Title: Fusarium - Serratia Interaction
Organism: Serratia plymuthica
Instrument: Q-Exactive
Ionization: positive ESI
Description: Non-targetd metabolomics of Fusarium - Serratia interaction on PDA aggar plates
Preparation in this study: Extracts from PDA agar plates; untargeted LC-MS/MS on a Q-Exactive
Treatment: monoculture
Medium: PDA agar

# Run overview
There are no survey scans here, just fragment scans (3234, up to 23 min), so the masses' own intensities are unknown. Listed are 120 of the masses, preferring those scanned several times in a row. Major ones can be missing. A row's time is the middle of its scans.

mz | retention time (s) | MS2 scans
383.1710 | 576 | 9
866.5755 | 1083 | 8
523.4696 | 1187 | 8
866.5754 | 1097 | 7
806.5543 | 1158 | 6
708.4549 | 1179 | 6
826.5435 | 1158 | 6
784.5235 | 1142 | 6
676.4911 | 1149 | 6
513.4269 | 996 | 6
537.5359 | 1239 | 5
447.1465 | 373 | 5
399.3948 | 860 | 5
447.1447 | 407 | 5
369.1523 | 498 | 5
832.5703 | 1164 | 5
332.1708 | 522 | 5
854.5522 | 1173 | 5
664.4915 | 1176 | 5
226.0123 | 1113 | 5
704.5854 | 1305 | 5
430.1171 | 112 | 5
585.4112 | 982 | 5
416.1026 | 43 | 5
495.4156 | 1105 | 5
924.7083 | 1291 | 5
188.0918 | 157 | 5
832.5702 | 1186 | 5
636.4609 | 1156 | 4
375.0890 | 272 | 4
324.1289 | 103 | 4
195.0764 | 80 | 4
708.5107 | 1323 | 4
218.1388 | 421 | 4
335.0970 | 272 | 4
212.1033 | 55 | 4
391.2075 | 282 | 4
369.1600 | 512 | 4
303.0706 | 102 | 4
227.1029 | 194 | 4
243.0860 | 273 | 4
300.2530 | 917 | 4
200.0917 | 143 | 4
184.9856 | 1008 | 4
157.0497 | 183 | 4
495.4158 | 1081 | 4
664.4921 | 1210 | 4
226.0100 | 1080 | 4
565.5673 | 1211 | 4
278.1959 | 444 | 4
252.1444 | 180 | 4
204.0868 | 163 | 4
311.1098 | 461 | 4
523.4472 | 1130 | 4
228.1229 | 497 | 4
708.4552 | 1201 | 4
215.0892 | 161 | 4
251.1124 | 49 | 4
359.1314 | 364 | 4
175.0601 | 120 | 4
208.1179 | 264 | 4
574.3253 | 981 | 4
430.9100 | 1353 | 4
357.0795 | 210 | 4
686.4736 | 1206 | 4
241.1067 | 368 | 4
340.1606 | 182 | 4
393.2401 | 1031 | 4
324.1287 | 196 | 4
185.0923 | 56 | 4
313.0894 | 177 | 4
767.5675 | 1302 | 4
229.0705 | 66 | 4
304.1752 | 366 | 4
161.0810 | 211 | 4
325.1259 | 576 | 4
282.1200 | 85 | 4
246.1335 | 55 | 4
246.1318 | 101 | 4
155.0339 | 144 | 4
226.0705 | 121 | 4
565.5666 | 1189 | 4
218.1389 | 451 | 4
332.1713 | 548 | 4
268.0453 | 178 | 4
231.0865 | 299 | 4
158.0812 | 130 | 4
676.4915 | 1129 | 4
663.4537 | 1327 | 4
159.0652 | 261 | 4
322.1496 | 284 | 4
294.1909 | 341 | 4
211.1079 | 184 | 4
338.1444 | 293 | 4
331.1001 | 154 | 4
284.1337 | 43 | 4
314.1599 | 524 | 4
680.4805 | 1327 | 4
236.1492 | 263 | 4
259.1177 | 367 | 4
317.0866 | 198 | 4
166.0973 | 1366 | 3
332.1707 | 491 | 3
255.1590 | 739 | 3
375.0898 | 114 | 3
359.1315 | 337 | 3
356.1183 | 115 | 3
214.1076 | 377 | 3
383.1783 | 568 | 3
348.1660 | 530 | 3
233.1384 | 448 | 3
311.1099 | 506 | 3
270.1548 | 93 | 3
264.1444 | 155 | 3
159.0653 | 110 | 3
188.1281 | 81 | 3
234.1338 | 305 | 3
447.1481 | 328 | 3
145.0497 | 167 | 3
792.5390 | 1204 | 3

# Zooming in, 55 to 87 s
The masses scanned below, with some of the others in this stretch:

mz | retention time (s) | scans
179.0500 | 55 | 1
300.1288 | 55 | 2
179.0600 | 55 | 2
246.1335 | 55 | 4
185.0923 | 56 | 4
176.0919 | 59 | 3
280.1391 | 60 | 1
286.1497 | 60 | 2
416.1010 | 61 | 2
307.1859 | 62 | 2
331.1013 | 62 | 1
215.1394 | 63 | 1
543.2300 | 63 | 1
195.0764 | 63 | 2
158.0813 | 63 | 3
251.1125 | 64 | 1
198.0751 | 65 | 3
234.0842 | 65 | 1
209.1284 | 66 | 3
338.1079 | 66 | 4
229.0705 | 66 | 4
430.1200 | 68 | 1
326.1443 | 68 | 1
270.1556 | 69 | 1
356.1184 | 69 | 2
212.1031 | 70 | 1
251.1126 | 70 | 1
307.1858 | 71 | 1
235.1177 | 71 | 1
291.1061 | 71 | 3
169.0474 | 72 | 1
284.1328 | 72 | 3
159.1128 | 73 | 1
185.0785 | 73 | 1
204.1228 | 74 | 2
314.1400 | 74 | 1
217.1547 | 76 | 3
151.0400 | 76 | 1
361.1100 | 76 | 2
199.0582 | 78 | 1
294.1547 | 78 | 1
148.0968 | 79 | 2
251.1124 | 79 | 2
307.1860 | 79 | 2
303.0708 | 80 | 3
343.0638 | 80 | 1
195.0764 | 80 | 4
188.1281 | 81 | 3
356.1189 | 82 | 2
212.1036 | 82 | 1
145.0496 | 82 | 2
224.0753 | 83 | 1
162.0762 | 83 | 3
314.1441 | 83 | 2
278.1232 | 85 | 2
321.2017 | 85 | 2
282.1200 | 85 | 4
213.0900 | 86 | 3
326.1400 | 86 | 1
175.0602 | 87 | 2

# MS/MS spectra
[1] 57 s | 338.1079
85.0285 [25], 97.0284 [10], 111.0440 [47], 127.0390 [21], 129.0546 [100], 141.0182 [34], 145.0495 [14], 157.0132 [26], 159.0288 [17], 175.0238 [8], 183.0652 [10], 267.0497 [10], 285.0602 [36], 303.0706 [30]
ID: The ion is C12H20NO10+. Confidence 0.99.
Assigned peaks: 85.0285 C4H5O2+ | 97.0284 C5H5O2+ | 111.0440 C6H7O2+ | 127.0390 C6H7O3+ | 129.0546 C6H9O3+ | 141.0182 C6H5O4+ (C6H15NO6 lost) | 145.0495 C6H9O4+ (C6H11NO6 lost) | 157.0132 C6H5O5+ (C6H15NO5 lost) | 159.0288 C6H7O5+ (C6H13NO5 lost) | 175.0238 C6H7O6+ (C6H13NO4 lost) | 183.0652 C9H11O4+ (C3H9NO6 lost) | 267.0497 C12H11O7+ | 285.0602 C12H13O8+ (2 H2O + NH3 lost) | 303.0706 C12H15O9+ (H2O + NH3 lost)

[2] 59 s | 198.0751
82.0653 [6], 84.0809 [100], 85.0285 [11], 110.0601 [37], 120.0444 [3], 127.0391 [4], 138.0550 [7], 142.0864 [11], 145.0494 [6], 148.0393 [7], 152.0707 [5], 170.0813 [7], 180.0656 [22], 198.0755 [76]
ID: The ion is C9H12NO4+. Confidence 0.91.
Assigned peaks: 82.0653 C5H8N+ (C4H4O4 lost) | 84.0809 C5H10N+ (C4H2O4 lost) | 85.0285 C4H5O2+ (C5H7NO2 lost) | 110.0601 C6H8NO+ (C3H4O3 lost) | 127.0391 C6H7O3+ (C3H5NO lost) | 138.0550 C7H8NO2+ (C2H4O2 lost) | 142.0864 C7H12NO2+ (C2O2 lost) | 145.0494 C6H9O4+ (C3H3N lost) | 148.0393 C8H6NO2+ | 152.0707 C8H10NO2+ (CH2O2 lost) | 170.0813 C8H12NO3+ (CO lost) | 180.0656 C9H10NO3+ (H2O lost) | 198.0755 C9H12NO4+ (precursor)

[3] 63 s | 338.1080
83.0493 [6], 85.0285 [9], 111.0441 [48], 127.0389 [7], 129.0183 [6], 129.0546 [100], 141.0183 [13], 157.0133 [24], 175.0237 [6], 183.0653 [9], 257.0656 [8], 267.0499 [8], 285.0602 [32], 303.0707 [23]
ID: The ion is C12H20NO10+. Confidence 1.00.
Assigned peaks: 83.0493 C5H7O+ | 85.0285 C4H5O2+ | 111.0441 C6H7O2+ | 127.0389 C6H7O3+ | 129.0183 C5H5O4+ | 129.0546 C6H9O3+ | 141.0183 C6H5O4+ (C6H15NO6 lost) | 157.0133 C6H5O5+ (C6H15NO5 lost) | 175.0237 C6H7O6+ (C6H13NO4 lost) | 183.0653 C9H11O4+ (C3H9NO6 lost) | 257.0656 C11H13O7+ | 267.0499 C12H11O7+ | 285.0602 C12H13O8+ (2 H2O + NH3 lost) | 303.0707 C12H15O9+ (H2O + NH3 lost)

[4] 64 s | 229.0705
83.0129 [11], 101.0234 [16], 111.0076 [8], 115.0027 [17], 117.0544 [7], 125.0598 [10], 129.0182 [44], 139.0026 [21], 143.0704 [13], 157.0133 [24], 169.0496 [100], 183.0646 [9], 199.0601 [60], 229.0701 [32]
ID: Ion formula probably C10H13O6+. Another ion of the same compound would help confirm this. Confidence 0.50.
Assigned peaks: 83.0129 C4H3O2+ (C6H10O4 lost) | 101.0234 C4H5O3+ (C6H8O3 lost) | 111.0076 C5H3O3+ (C5H10O3 lost) | 115.0027 C4H3O4+ (C6H10O2 lost) | 117.0544 C5H9O3+ (C5H4O3 lost) | 125.0598 C7H9O2+ (C3H4O4 lost) | 129.0182 C5H5O4+ (C5H8O2 lost) | 143.0704 C7H11O3+ (C3H2O3 lost) | 157.0133 C6H5O5+ (C4H8O lost) | 169.0496 C8H9O4+ (C2H4O2 lost) | 183.0646 C9H11O4+ (CH2O2 lost) | 199.0601 C9H11O5+ (CH2O lost) | 229.0701 C10H13O6+ (precursor)

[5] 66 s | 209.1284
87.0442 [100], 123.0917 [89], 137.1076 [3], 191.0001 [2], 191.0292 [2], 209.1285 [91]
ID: The ion is C11H17N2O2+. Confidence 0.99.
Assigned peaks: 87.0442 C4H7O2+ (C7H10N2 lost) | 123.0917 C7H11N2+ (C4H6O2 lost) | 209.1285 C11H17N2O2+ (precursor)
Candidates for C11H17N2O2 [M]+, with the chance of each: CC(=O)OCC[n+]1ccc(N(C)C)cc1 (in silico) 13% | CN(C)c1cc[n+](CCCC(=O)O)cc1 (in silico) 3% | none of these 84%

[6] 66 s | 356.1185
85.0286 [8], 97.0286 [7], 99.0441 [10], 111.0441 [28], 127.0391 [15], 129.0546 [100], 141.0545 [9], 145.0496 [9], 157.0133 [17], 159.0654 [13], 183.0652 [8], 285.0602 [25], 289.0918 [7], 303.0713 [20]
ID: C12H22NO11+; most likely C12H18O11 as [M+NH4]+. No structure assigned. Confidence 0.99.
Assigned peaks: 85.0286 C4H5O2+ | 97.0286 C5H5O2+ | 99.0441 C5H7O2+ | 111.0441 C6H7O2+ | 127.0391 C6H7O3+ | 129.0546 C6H9O3+ | 141.0545 C7H9O3+ | 145.0496 C6H9O4+ | 157.0133 C6H5O5+ | 159.0654 C7H11O4+ (C5H11NO7 lost) | 183.0652 C9H11O4+ | 285.0602 C12H13O8+ | 303.0713 C12H15O9+ (2 H2O + NH3 lost)

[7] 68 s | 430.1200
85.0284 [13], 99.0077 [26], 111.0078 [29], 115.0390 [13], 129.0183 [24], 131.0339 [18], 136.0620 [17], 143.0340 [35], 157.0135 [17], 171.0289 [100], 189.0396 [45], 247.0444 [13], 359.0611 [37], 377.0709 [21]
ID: C14H24NO14+; most likely C14H20O14 as [M+NH4]+. No structure assigned. Confidence 0.92.
Assigned peaks: 85.0284 C4H5O2+ | 99.0077 C4H3O3+ | 111.0078 C5H3O3+ | 115.0390 C5H7O3+ | 129.0183 C5H5O4+ | 131.0339 C5H7O4+ | 143.0340 C6H7O4+ | 157.0135 C6H5O5+ | 171.0289 C7H7O5+ | 189.0396 C7H9O6+ | 247.0444 C9H11O8+ (C5H13NO6 lost) | 359.0611 C14H15O11+ | 377.0709 C14H17O12+ (2 H2O + NH3 lost)

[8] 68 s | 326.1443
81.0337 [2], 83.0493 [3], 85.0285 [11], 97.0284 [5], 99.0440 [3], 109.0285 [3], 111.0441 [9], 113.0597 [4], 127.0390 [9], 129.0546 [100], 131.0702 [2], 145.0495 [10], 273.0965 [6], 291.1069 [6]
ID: Level 3: related to the [M+NH4]+ ion of Palatinose, O=C(CO)C(O)C(O)C(O)COC1OC(CO)C(O)C(O)C1O, with -H2O2 (-34.0055 Da). Formula C12H20O9, [M+NH4]+. The scaffold is a hypothesis.
Assigned peaks: 81.0337 C5H5O+ | 85.0285 C4H5O2+ | 97.0284 C5H5O2+ | 111.0441 C6H7O2+ | 127.0390 C6H7O3+ | 129.0546 C6H9O3+ (C6H15NO6 lost) | 145.0495 C6H9O4+ (C6H15NO5 lost) | 273.0965 C12H17O7+ (2 H2O + NH3 lost) | 291.1069 C12H19O8+ (H2O + NH3 lost)

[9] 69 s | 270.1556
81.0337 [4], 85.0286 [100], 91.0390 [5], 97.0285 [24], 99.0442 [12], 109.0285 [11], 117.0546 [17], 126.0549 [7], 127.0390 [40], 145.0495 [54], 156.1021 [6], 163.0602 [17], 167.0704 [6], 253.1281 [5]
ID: C10H24NO7+; most likely C10H20O7 as [M+NH4]+. No structure assigned. Confidence 0.98. Likely class: Organooxygen compounds.
Assigned peaks: 85.0286 C4H5O2+ | 91.0390 C3H7O3+ (C7H17NO4 lost) | 97.0285 C5H5O2+ | 99.0442 C5H7O2+ | 109.0285 C6H5O2+ | 117.0546 C5H9O3+ | 127.0390 C6H7O3+ | 145.0495 C6H9O4+ | 156.1021 C8H14NO2+ | 167.0704 C9H11O3+ | 253.1281 C10H21O7+ (NH3 lost)

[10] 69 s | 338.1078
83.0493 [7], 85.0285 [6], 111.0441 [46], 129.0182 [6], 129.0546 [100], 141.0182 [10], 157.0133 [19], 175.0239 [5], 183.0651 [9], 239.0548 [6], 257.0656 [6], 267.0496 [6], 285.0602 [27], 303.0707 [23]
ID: The ion is C12H20NO10+. Confidence 1.00.
Assigned peaks: 83.0493 C5H7O+ | 85.0285 C4H5O2+ | 111.0441 C6H7O2+ | 129.0182 C5H5O4+ | 129.0546 C6H9O3+ | 141.0182 C6H5O4+ (C6H15NO6 lost) | 157.0133 C6H5O5+ (C6H15NO5 lost) | 175.0239 C6H7O6+ (C6H13NO4 lost) | 183.0651 C9H11O4+ (C3H9NO6 lost) | 239.0548 C11H11O6+ | 257.0656 C11H13O7+ | 267.0496 C12H11O7+ | 285.0602 C12H13O8+ (2 H2O + NH3 lost) | 303.0707 C12H15O9+ (H2O + NH3 lost)

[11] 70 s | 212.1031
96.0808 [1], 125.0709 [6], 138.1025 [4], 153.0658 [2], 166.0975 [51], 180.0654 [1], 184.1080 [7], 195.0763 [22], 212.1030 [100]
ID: C9H14N3O3+; most likely C9H13N3O3 as [M+H]+. No structure assigned. Confidence 0.72. Likely class: Carboxylic acids and derivatives.
Assigned peaks: 125.0709 C6H9N2O+ (C3H5NO2 lost) | 138.1025 C7H12N3+ (C2H2O3 lost) | 153.0658 C7H9N2O2+ (C2H5NO lost) | 166.0975 C8H12N3O+ (CH2O2 lost) | 184.1080 C8H14N3O2+ (CO lost) | 195.0763 C9H11N2O3+ (NH3 lost) | 212.1030 C9H14N3O3+ (precursor)

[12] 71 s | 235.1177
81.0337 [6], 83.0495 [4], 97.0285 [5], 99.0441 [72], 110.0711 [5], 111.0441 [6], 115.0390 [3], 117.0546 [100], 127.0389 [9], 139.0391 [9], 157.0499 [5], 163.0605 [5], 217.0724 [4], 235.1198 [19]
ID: Comes out with scan 9, and the two masses fit one molecule, C10H20O7, as [M+NH4]+ there and [M+H-H2O]+ here. That would make the ion C10H19O6+.
Assigned peaks: 81.0337 C5H5O+ | 97.0285 C5H5O2+ | 99.0441 C5H7O2+ (C5H12O4 lost) | 111.0441 C6H7O2+ | 117.0546 C5H9O3+ (C5H10O3 lost) | 127.0389 C6H7O3+ | 139.0391 C7H7O3+ | 157.0499 C7H9O4+ | 163.0605 C6H11O5+ (C4H8O lost) | 235.1198 C10H19O6+ (precursor)

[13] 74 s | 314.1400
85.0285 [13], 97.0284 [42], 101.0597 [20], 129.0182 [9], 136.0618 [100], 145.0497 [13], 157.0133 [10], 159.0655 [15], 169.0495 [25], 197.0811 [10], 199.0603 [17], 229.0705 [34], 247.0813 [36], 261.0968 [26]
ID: By mass alone: 85.0285 C4H5O2+.

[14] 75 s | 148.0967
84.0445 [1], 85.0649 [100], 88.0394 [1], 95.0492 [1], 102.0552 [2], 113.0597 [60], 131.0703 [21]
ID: The ion is C6H14NO3+. Confidence 1.00.
Assigned peaks: 85.0649 C5H9O+ (CH5NO2 lost) | 113.0597 C6H9O2+ (H2O + NH3 lost) | 131.0703 C6H11O3+ (NH3 lost)

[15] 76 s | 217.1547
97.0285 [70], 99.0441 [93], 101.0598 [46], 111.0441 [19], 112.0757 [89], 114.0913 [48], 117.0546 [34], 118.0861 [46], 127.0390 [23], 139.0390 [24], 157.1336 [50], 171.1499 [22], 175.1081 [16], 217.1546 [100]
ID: C10H21N2O3+; most likely C10H20N2O3 as [M+H]+. No structure assigned. Confidence 0.96.
Assigned peaks: 97.0285 C5H5O2+ | 99.0441 C5H7O2+ (C5H14N2O lost) | 101.0598 C5H9O2+ (C5H12N2O lost) | 111.0441 C6H7O2+ | 112.0757 C6H10NO+ (C4H11NO2 lost) | 114.0913 C6H12NO+ (C4H9NO2 lost) | 117.0546 C5H9O3+ (C5H12N2 lost) | 118.0861 C5H12NO2+ (C5H9NO lost) | 157.1336 C8H17N2O+ (C2H4O2 lost) | 171.1499 C9H19N2O+ (CH2O2 lost) | 175.1081 C7H15N2O3+ (C3H6 lost) | 217.1546 C10H21N2O3+ (precursor)

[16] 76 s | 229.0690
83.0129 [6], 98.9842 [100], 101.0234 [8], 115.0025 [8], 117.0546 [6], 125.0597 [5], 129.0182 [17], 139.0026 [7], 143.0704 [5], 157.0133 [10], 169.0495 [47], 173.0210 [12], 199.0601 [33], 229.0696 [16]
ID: By mass alone: 143.0704 C7H11O3+, 117.0546 C5H9O3+, 115.0025 C4H3O4+, 101.0234 C4H5O3+, 83.0129 C4H3O2+.

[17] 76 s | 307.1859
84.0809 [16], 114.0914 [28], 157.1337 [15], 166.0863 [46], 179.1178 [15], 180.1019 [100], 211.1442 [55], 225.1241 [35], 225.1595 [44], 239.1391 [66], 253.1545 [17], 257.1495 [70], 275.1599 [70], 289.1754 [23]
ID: Level 4: C13H26N2O6 | [M+H]+.
Assigned peaks: 84.0809 C5H10N+ | 114.0914 C6H12NO+ (C7H15NO5 lost) | 157.1337 C8H17N2O+ (C5H10O5 lost) | 166.0863 C9H12NO2+ | 179.1178 C10H15N2O+ | 180.1019 C10H14NO2+ | 211.1442 C11H19N2O2+ | 225.1241 C11H17N2O3+ | 225.1595 C12H21N2O2+ | 239.1391 C12H19N2O3+ | 253.1545 C13H21N2O3+ (3 H2O lost) | 257.1495 C12H21N2O4+ | 275.1599 C12H23N2O5+ (CH4O lost) | 289.1754 C13H25N2O5+ (H2O lost)

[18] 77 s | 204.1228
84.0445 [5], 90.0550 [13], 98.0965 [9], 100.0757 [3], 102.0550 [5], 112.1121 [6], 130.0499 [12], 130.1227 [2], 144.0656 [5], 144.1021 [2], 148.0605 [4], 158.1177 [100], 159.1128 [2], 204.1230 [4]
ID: The ion is C9H18NO4+. Confidence 1.00.
Assigned peaks: 84.0445 C4H6NO+ (C5H12O3 lost) | 90.0550 C3H8NO2+ (C6H10O2 lost) | 98.0965 C6H12N+ (C3H6O4 lost) | 102.0550 C4H8NO2+ (C5H10O2 lost) | 112.1121 C7H14N+ (C2H4O4 lost) | 130.0499 C5H8NO3+ (C4H10O lost) | 144.0656 C6H10NO3+ (C3H8O lost) | 158.1177 C8H16NO2+ (CH2O2 lost) | 204.1230 C9H18NO4+ (precursor)

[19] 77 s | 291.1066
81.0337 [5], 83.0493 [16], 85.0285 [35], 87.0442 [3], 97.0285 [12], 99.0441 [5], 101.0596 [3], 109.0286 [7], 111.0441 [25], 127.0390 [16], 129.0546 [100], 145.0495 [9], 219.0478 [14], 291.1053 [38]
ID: Elutes with scan 8, and the two masses fit one molecule, C12H20O9, as [M+NH4]+ there and [M+H-H2O]+ here. Going by this scan only: Ion formula probably C10H20NaO8+. Confidence 0.53.
Assigned peaks: 81.0337 C5H5O+ | 83.0493 C5H7O+ | 85.0285 C4H5O2+ | 97.0285 C5H5O2+ | 99.0441 C5H7O2+ | 109.0286 C6H5O2+ | 111.0441 C6H7O2+ | 127.0390 C6H7O3+ | 129.0546 C6H9O3+ | 145.0495 C6H9O4+ | 219.0478 C6H12NaO7+ (C4H8O lost) | 291.1053 C10H20NaO8+ (precursor)

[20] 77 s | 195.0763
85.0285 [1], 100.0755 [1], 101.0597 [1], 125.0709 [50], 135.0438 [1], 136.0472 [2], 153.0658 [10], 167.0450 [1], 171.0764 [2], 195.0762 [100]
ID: The ion is C9H11N2O3+. Confidence 0.98.
Assigned peaks: 125.0709 C6H9N2O+ (C3H2O2 lost) | 153.0658 C7H9N2O2+ (C2H2O lost) | 195.0762 C9H11N2O3+ (precursor)

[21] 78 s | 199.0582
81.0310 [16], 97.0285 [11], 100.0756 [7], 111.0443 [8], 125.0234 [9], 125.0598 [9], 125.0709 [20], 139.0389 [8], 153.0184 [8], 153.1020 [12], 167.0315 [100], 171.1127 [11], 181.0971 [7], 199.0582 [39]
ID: Ion formula probably C7H12NaO5+. Confidence 0.53.
Assigned peaks: 81.0310 C3H6NaO+ (C4H6O4 lost) | 97.0285 C5H5O2+ | 111.0443 C6H7O2+ | 125.0234 C6H5O3+ | 125.0598 C7H9O2+ | 139.0389 C7H7O3+ | 167.0315 C6H8NaO4+ (CH4O lost) | 199.0582 C7H12NaO5+ (precursor)

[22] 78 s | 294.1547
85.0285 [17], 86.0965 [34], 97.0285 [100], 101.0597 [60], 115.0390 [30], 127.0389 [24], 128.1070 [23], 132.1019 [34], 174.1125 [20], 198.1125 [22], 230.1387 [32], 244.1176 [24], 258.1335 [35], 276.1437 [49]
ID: C12H24NO7+; most likely C12H23NO7 as [M+H]+. No structure assigned. Confidence 0.98.
Assigned peaks: 85.0285 C4H5O2+ | 86.0965 C5H12N+ | 97.0285 C5H5O2+ | 101.0597 C5H9O2+ (C7H15NO5 lost) | 115.0390 C5H7O3+ (C7H17NO4 lost) | 127.0389 C6H7O3+ | 128.1070 C7H14NO+ (C5H10O6 lost) | 132.1019 C6H14NO2+ (C6H10O5 lost) | 174.1125 C8H16NO3+ (C4H8O4 lost) | 198.1125 C10H16NO3+ | 230.1387 C11H20NO4+ (CH2O2 + H2O lost) | 244.1176 C11H18NO5+ | 258.1335 C12H20NO5+ (2 H2O lost) | 276.1437 C12H22NO6+ (H2O lost)

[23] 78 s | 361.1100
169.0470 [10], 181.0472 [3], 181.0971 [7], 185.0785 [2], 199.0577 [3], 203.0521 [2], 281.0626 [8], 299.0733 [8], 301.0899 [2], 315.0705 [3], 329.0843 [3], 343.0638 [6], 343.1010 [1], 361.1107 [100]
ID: C13H22NaO10+; most likely C13H22O10 as [M+Na]+. No structure assigned. A better scan would help confirm this. Confidence 0.76.
Assigned peaks: 169.0470 C6H10NaO4+ (C7H12O6 lost) | 181.0472 C7H10NaO4+ (C6H12O6 lost) | 185.0785 C7H14NaO4+ (C6H8O6 lost) | 199.0577 C7H12NaO5+ (C6H10O5 lost) | 203.0521 C6H12NaO6+ (C7H10O4 lost) | 299.0733 C11H16NaO8+ (C2H6O2 lost) | 301.0899 C11H18NaO8+ (C2H4O2 lost) | 315.0705 C11H16NaO9+ (C2H6O lost) | 329.0843 C12H18NaO9+ (CH4O lost) | 343.1010 C13H20NaO9+ (H2O lost) | 361.1107 C13H22NaO10+ (precursor)

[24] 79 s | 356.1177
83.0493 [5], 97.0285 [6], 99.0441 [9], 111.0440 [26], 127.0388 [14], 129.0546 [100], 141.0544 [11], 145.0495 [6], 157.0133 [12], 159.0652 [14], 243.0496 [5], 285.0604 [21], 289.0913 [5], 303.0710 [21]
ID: C12H22NO11+; most likely C12H18O11 as [M+NH4]+. No structure assigned. Confidence 0.99.
Assigned peaks: 83.0493 C5H7O+ | 97.0285 C5H5O2+ | 99.0441 C5H7O2+ | 111.0440 C6H7O2+ | 127.0388 C6H7O3+ | 129.0546 C6H9O3+ | 141.0544 C7H9O3+ | 145.0495 C6H9O4+ | 157.0133 C6H5O5+ | 159.0652 C7H11O4+ (C5H11NO7 lost) | 243.0496 C10H11O7+ | 285.0604 C12H13O8+ | 303.0710 C12H15O9+ (2 H2O + NH3 lost)

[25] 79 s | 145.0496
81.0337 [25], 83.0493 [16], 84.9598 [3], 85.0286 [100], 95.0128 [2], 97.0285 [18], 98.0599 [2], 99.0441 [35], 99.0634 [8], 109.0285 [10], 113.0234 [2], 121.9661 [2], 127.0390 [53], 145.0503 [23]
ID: The ion is C6H9O4+. Confidence 1.00.
Assigned peaks: 81.0337 C5H5O+ (CH2O2 + H2O lost) | 83.0493 C5H7O+ (CH2O3 lost) | 85.0286 C4H5O2+ (C2H4O2 lost) | 97.0285 C5H5O2+ (CH4O2 lost) | 99.0441 C5H7O2+ (CH2O2 lost) | 109.0285 C6H5O2+ (2 H2O lost) | 127.0390 C6H7O3+ (H2O lost) | 145.0503 C6H9O4+ (precursor)

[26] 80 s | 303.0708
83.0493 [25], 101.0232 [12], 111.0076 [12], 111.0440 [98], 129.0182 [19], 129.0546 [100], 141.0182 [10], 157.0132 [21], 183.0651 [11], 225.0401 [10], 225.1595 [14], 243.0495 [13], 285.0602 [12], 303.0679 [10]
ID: Comes out with scan 24, and the two masses fit one molecule, C12H18O11, as [M+NH4]+ there and [M+H-2H2O]+ here. So this ion is probably C12H15O9+.
Assigned peaks: 83.0493 C5H7O+ | 101.0232 C4H5O3+ | 111.0076 C5H3O3+ (C7H12O6 lost) | 111.0440 C6H7O2+ (C6H8O7 lost) | 129.0182 C5H5O4+ (C7H10O5 lost) | 129.0546 C6H9O3+ (C6H6O6 lost) | 141.0182 C6H5O4+ (C6H10O5 lost) | 157.0132 C6H5O5+ (C6H10O4 lost) | 183.0651 C9H11O4+ (C3H4O5 lost) | 225.0401 C10H9O6+ (C2H6O3 lost) | 243.0495 C10H11O7+ (C2H4O2 lost) | 285.0602 C12H13O8+ (H2O lost) | 303.0679 C12H15O9+ (precursor)

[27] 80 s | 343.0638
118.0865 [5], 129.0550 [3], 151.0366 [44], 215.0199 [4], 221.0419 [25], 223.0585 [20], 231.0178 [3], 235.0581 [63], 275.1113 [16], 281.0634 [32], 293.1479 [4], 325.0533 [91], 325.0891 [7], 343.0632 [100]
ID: The ion is C12H16NaO10+. Confidence 0.99.
Assigned peaks: 151.0366 C6H8NaO3+ (C6H8O7 lost) | 215.0199 C8H7O7+ (C4H9NaO3 lost) | 221.0419 C9H10NaO5+ (C3H6O5 lost) | 223.0585 C9H12NaO5+ (C3H4O5 lost) | 235.0581 C10H12NaO5+ (C2H4O5 lost) | 281.0634 C11H14NaO7+ (CH2O3 lost) | 325.0533 C12H14NaO9+ (H2O lost) | 343.0632 C12H16NaO10+ (precursor)

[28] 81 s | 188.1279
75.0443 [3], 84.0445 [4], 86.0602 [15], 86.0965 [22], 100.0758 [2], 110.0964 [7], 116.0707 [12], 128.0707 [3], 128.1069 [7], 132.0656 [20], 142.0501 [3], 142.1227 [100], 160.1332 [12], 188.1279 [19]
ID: The ion is C9H18NO3+. Confidence 0.99. Likely class: Carboxylic acids and derivatives.
Assigned peaks: 84.0445 C4H6NO+ (C5H12O2 lost) | 86.0602 C4H8NO+ (C5H10O2 lost) | 86.0965 C5H12N+ (C4H6O3 lost) | 110.0964 C7H12N+ (C2H6O3 lost) | 116.0707 C5H10NO2+ (C4H8O lost) | 128.1069 C7H14NO+ (C2H4O2 lost) | 132.0656 C5H10NO3+ (C4H8 lost) | 142.1227 C8H16NO+ (CH2O2 lost) | 160.1332 C8H18NO2+ (CO lost) | 188.1279 C9H18NO3+ (precursor)
Candidates for C9H19NO4 [M+H-H2O]+, with the chance of each: CC(C)CC(NC(C)C(O)O)C(=O)O 15% | CCC(C)C(NC(C)C(O)O)C(=O)O 3% | none of these 82%

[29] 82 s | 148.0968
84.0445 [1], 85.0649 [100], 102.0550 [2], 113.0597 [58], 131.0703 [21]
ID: The ion is C6H14NO3+. Confidence 1.00.
Assigned peaks: 85.0649 C5H9O+ (CH5NO2 lost) | 113.0597 C6H9O2+ (H2O + NH3 lost) | 131.0703 C6H11O3+ (NH3 lost)

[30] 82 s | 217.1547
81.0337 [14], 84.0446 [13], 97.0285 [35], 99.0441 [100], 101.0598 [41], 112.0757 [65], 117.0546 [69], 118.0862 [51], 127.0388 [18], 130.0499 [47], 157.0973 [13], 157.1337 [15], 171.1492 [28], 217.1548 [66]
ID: C10H21N2O3+; most likely C10H20N2O3 as [M+H]+. No structure assigned. Confidence 0.95.
Assigned peaks: 81.0337 C5H5O+ | 84.0446 C4H6NO+ (C6H15NO2 lost) | 97.0285 C5H5O2+ | 99.0441 C5H7O2+ (C5H14N2O lost) | 101.0598 C5H9O2+ (C5H12N2O lost) | 112.0757 C6H10NO+ (C4H11NO2 lost) | 117.0546 C5H9O3+ (C5H12N2 lost) | 118.0862 C5H12NO2+ (C5H9NO lost) | 130.0499 C5H8NO3+ (C5H13N lost) | 157.0973 C7H13N2O2+ (C3H8O lost) | 157.1337 C8H17N2O+ (C2H4O2 lost) | 171.1492 C9H19N2O+ (CH2O2 lost) | 217.1548 C10H21N2O3+ (precursor)

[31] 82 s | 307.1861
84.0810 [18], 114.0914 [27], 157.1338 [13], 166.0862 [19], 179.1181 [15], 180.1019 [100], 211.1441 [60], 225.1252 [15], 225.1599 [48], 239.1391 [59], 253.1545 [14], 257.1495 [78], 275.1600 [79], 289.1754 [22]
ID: Formula only (level 4): C13H26N2O6, [M+H]+.
Assigned peaks: 84.0810 C5H10N+ | 114.0914 C6H12NO+ (C7H15NO5 lost) | 157.1338 C8H17N2O+ (C5H10O5 lost) | 166.0862 C9H12NO2+ | 179.1181 C10H15N2O+ | 180.1019 C10H14NO2+ | 211.1441 C11H19N2O2+ | 225.1599 C12H21N2O2+ | 239.1391 C12H19N2O3+ | 253.1545 C13H21N2O3+ (3 H2O lost) | 257.1495 C12H21N2O4+ | 275.1600 C12H23N2O5+ (CH4O lost) | 289.1754 C13H25N2O5+ (H2O lost)

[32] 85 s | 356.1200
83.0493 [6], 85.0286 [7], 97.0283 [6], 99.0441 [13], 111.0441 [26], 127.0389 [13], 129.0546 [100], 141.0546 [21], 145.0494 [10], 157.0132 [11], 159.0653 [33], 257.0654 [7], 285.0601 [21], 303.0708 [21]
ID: C12H22NO11+; most likely C12H18O11 as [M+NH4]+. No structure assigned. Confidence 0.99.
Assigned peaks: 83.0493 C5H7O+ | 85.0286 C4H5O2+ | 97.0283 C5H5O2+ | 99.0441 C5H7O2+ | 111.0441 C6H7O2+ | 127.0389 C6H7O3+ | 129.0546 C6H9O3+ | 141.0546 C7H9O3+ | 145.0494 C6H9O4+ | 157.0132 C6H5O5+ | 159.0653 C7H11O4+ (C5H11NO7 lost) | 257.0654 C11H13O7+ | 285.0601 C12H13O8+ | 303.0708 C12H15O9+ (2 H2O + NH3 lost)

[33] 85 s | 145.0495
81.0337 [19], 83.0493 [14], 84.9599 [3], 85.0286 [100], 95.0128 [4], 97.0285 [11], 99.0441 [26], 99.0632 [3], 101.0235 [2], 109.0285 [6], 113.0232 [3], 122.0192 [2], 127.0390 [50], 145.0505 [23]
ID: The ion is C6H9O4+. Confidence 1.00.
Assigned peaks: 81.0337 C5H5O+ (CH2O2 + H2O lost) | 83.0493 C5H7O+ (CH2O3 lost) | 85.0286 C4H5O2+ (C2H4O2 lost) | 97.0285 C5H5O2+ (CH4O2 lost) | 99.0441 C5H7O2+ (CH2O2 lost) | 109.0285 C6H5O2+ (2 H2O lost) | 127.0390 C6H7O3+ (H2O lost) | 145.0505 C6H9O4+ (precursor)

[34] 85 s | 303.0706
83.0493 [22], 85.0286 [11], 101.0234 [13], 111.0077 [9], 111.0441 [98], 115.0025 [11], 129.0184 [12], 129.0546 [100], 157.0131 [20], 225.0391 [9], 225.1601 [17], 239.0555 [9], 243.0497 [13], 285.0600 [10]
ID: Elutes with scan 24, and the two masses fit one molecule, C12H18O11, as [M+NH4]+ there and [M+H-2H2O]+ here. So this ion is probably C12H15O9+.
Assigned peaks: 83.0493 C5H7O+ | 85.0286 C4H5O2+ | 101.0234 C4H5O3+ | 111.0077 C5H3O3+ (C7H12O6 lost) | 111.0441 C6H7O2+ (C6H8O7 lost) | 115.0025 C4H3O4+ (C8H12O5 lost) | 129.0184 C5H5O4+ (C7H10O5 lost) | 129.0546 C6H9O3+ (C6H6O6 lost) | 157.0131 C6H5O5+ (C6H10O4 lost) | 225.0391 C10H9O6+ (C2H6O3 lost) | 239.0555 C11H11O6+ (CH2O2 + H2O lost) | 243.0497 C10H11O7+ (C2H4O2 lost) | 285.0600 C12H13O8+ (H2O lost)

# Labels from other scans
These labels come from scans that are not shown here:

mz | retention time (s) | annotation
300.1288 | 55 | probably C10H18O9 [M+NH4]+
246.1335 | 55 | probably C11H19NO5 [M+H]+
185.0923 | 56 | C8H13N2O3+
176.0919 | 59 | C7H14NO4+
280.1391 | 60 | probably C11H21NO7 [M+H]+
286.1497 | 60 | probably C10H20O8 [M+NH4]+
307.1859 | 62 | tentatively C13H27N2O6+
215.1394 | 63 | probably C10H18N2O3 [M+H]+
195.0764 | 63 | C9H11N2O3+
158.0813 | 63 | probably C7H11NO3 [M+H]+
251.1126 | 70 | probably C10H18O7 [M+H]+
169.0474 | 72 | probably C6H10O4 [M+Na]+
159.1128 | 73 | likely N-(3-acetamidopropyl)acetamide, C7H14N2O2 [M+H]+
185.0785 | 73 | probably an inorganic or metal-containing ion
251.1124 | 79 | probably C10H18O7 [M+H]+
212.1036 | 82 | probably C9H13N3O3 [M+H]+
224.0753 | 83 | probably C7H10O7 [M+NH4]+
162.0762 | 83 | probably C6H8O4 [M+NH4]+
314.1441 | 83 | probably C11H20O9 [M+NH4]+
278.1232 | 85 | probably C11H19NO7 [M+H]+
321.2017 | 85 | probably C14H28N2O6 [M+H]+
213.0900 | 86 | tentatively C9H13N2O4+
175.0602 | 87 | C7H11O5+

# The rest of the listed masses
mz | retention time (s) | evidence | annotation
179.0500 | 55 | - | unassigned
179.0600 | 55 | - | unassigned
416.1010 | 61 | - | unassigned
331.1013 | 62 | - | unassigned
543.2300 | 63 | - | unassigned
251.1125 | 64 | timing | probably [M+H-H2O]+ of the molecule that gives 286.1497 (C10H20O8)
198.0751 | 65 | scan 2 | C9H12NO4+
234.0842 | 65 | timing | probably [M+Na]+ of the molecule that gives 212.1031 (C9H13N3O3)
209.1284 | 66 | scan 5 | C11H17N2O2+
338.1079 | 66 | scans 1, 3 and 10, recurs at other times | C12H20NO10+ (perhaps background, or a peak's tail)
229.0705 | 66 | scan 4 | tentatively C10H13O6+
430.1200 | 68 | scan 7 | probably C14H20O14 [M+NH4]+
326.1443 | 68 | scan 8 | probably C12H20O9 [M+NH4]+
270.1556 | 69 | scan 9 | probably C10H20O7 [M+NH4]+
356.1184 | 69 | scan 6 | probably C12H18O11 [M+NH4]+
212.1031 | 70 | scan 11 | probably C9H13N3O3 [M+H]+
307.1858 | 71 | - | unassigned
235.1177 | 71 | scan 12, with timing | probably [M+H-H2O]+ of the molecule that gives 270.1556 (C10H20O7)
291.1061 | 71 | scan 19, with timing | tentatively C10H20NaO8+, though it may just be [M+H-H2O]+ of the molecule that gives 326.1443 (C12H20O9)
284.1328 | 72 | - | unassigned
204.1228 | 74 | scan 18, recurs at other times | C9H18NO4+ (perhaps background, or a peak's tail)
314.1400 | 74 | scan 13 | unassigned
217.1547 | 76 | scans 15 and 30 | probably C10H20N2O3 [M+H]+
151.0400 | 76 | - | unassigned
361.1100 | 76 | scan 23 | probably C13H22O10 [M+Na]+
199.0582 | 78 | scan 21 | tentatively C7H12NaO5+
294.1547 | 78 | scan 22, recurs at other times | probably C12H23NO7 [M+H]+ (perhaps background, or a peak's tail)
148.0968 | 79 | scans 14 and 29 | C6H14NO3+
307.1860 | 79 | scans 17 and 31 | probably C13H26N2O6 [M+H]+
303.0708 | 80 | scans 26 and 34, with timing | probably [M+H-2H2O]+ of the molecule that gives 356.1189 (C12H18O11)
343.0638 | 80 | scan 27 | C12H16NaO10+
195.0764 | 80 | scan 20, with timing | probably [M+H-NH3]+ of the molecule that gives 212.1036 (C9H13N3O3)
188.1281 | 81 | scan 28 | C9H18NO3+
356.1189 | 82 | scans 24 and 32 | probably C12H18O11 [M+NH4]+
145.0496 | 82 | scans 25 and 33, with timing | probably [M+H]+ of the molecule that gives 162.0762 (C6H8O4)
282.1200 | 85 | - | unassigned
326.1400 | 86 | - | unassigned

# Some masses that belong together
- At 60 s, 2 masses probably come from one molecule, C10H20O8: 286.1497 [M+NH4]+ and 251.1125 [M+H-H2O]+.
- At 69 s, 2 masses probably come from one molecule, C10H20O7: 270.1556 [M+NH4]+ and 235.1177 [M+H-H2O]+.
- At 70 s, 2 masses probably come from one molecule, C9H13N3O3: 212.1031 [M+H]+ and 234.0842 [M+Na]+.
- At 82 s, 2 masses probably come from one molecule, C12H18O11: 356.1189 [M+NH4]+ and 303.0708 [M+H-2H2O]+.
- At 82 s, 2 masses probably come from one molecule, C9H13N3O3: 212.1036 [M+H]+ and 195.0764 [M+H-NH3]+.
- At 83 s, 2 masses probably come from one molecule, C6H8O4: 162.0762 [M+NH4]+ and 145.0496 [M+H]+.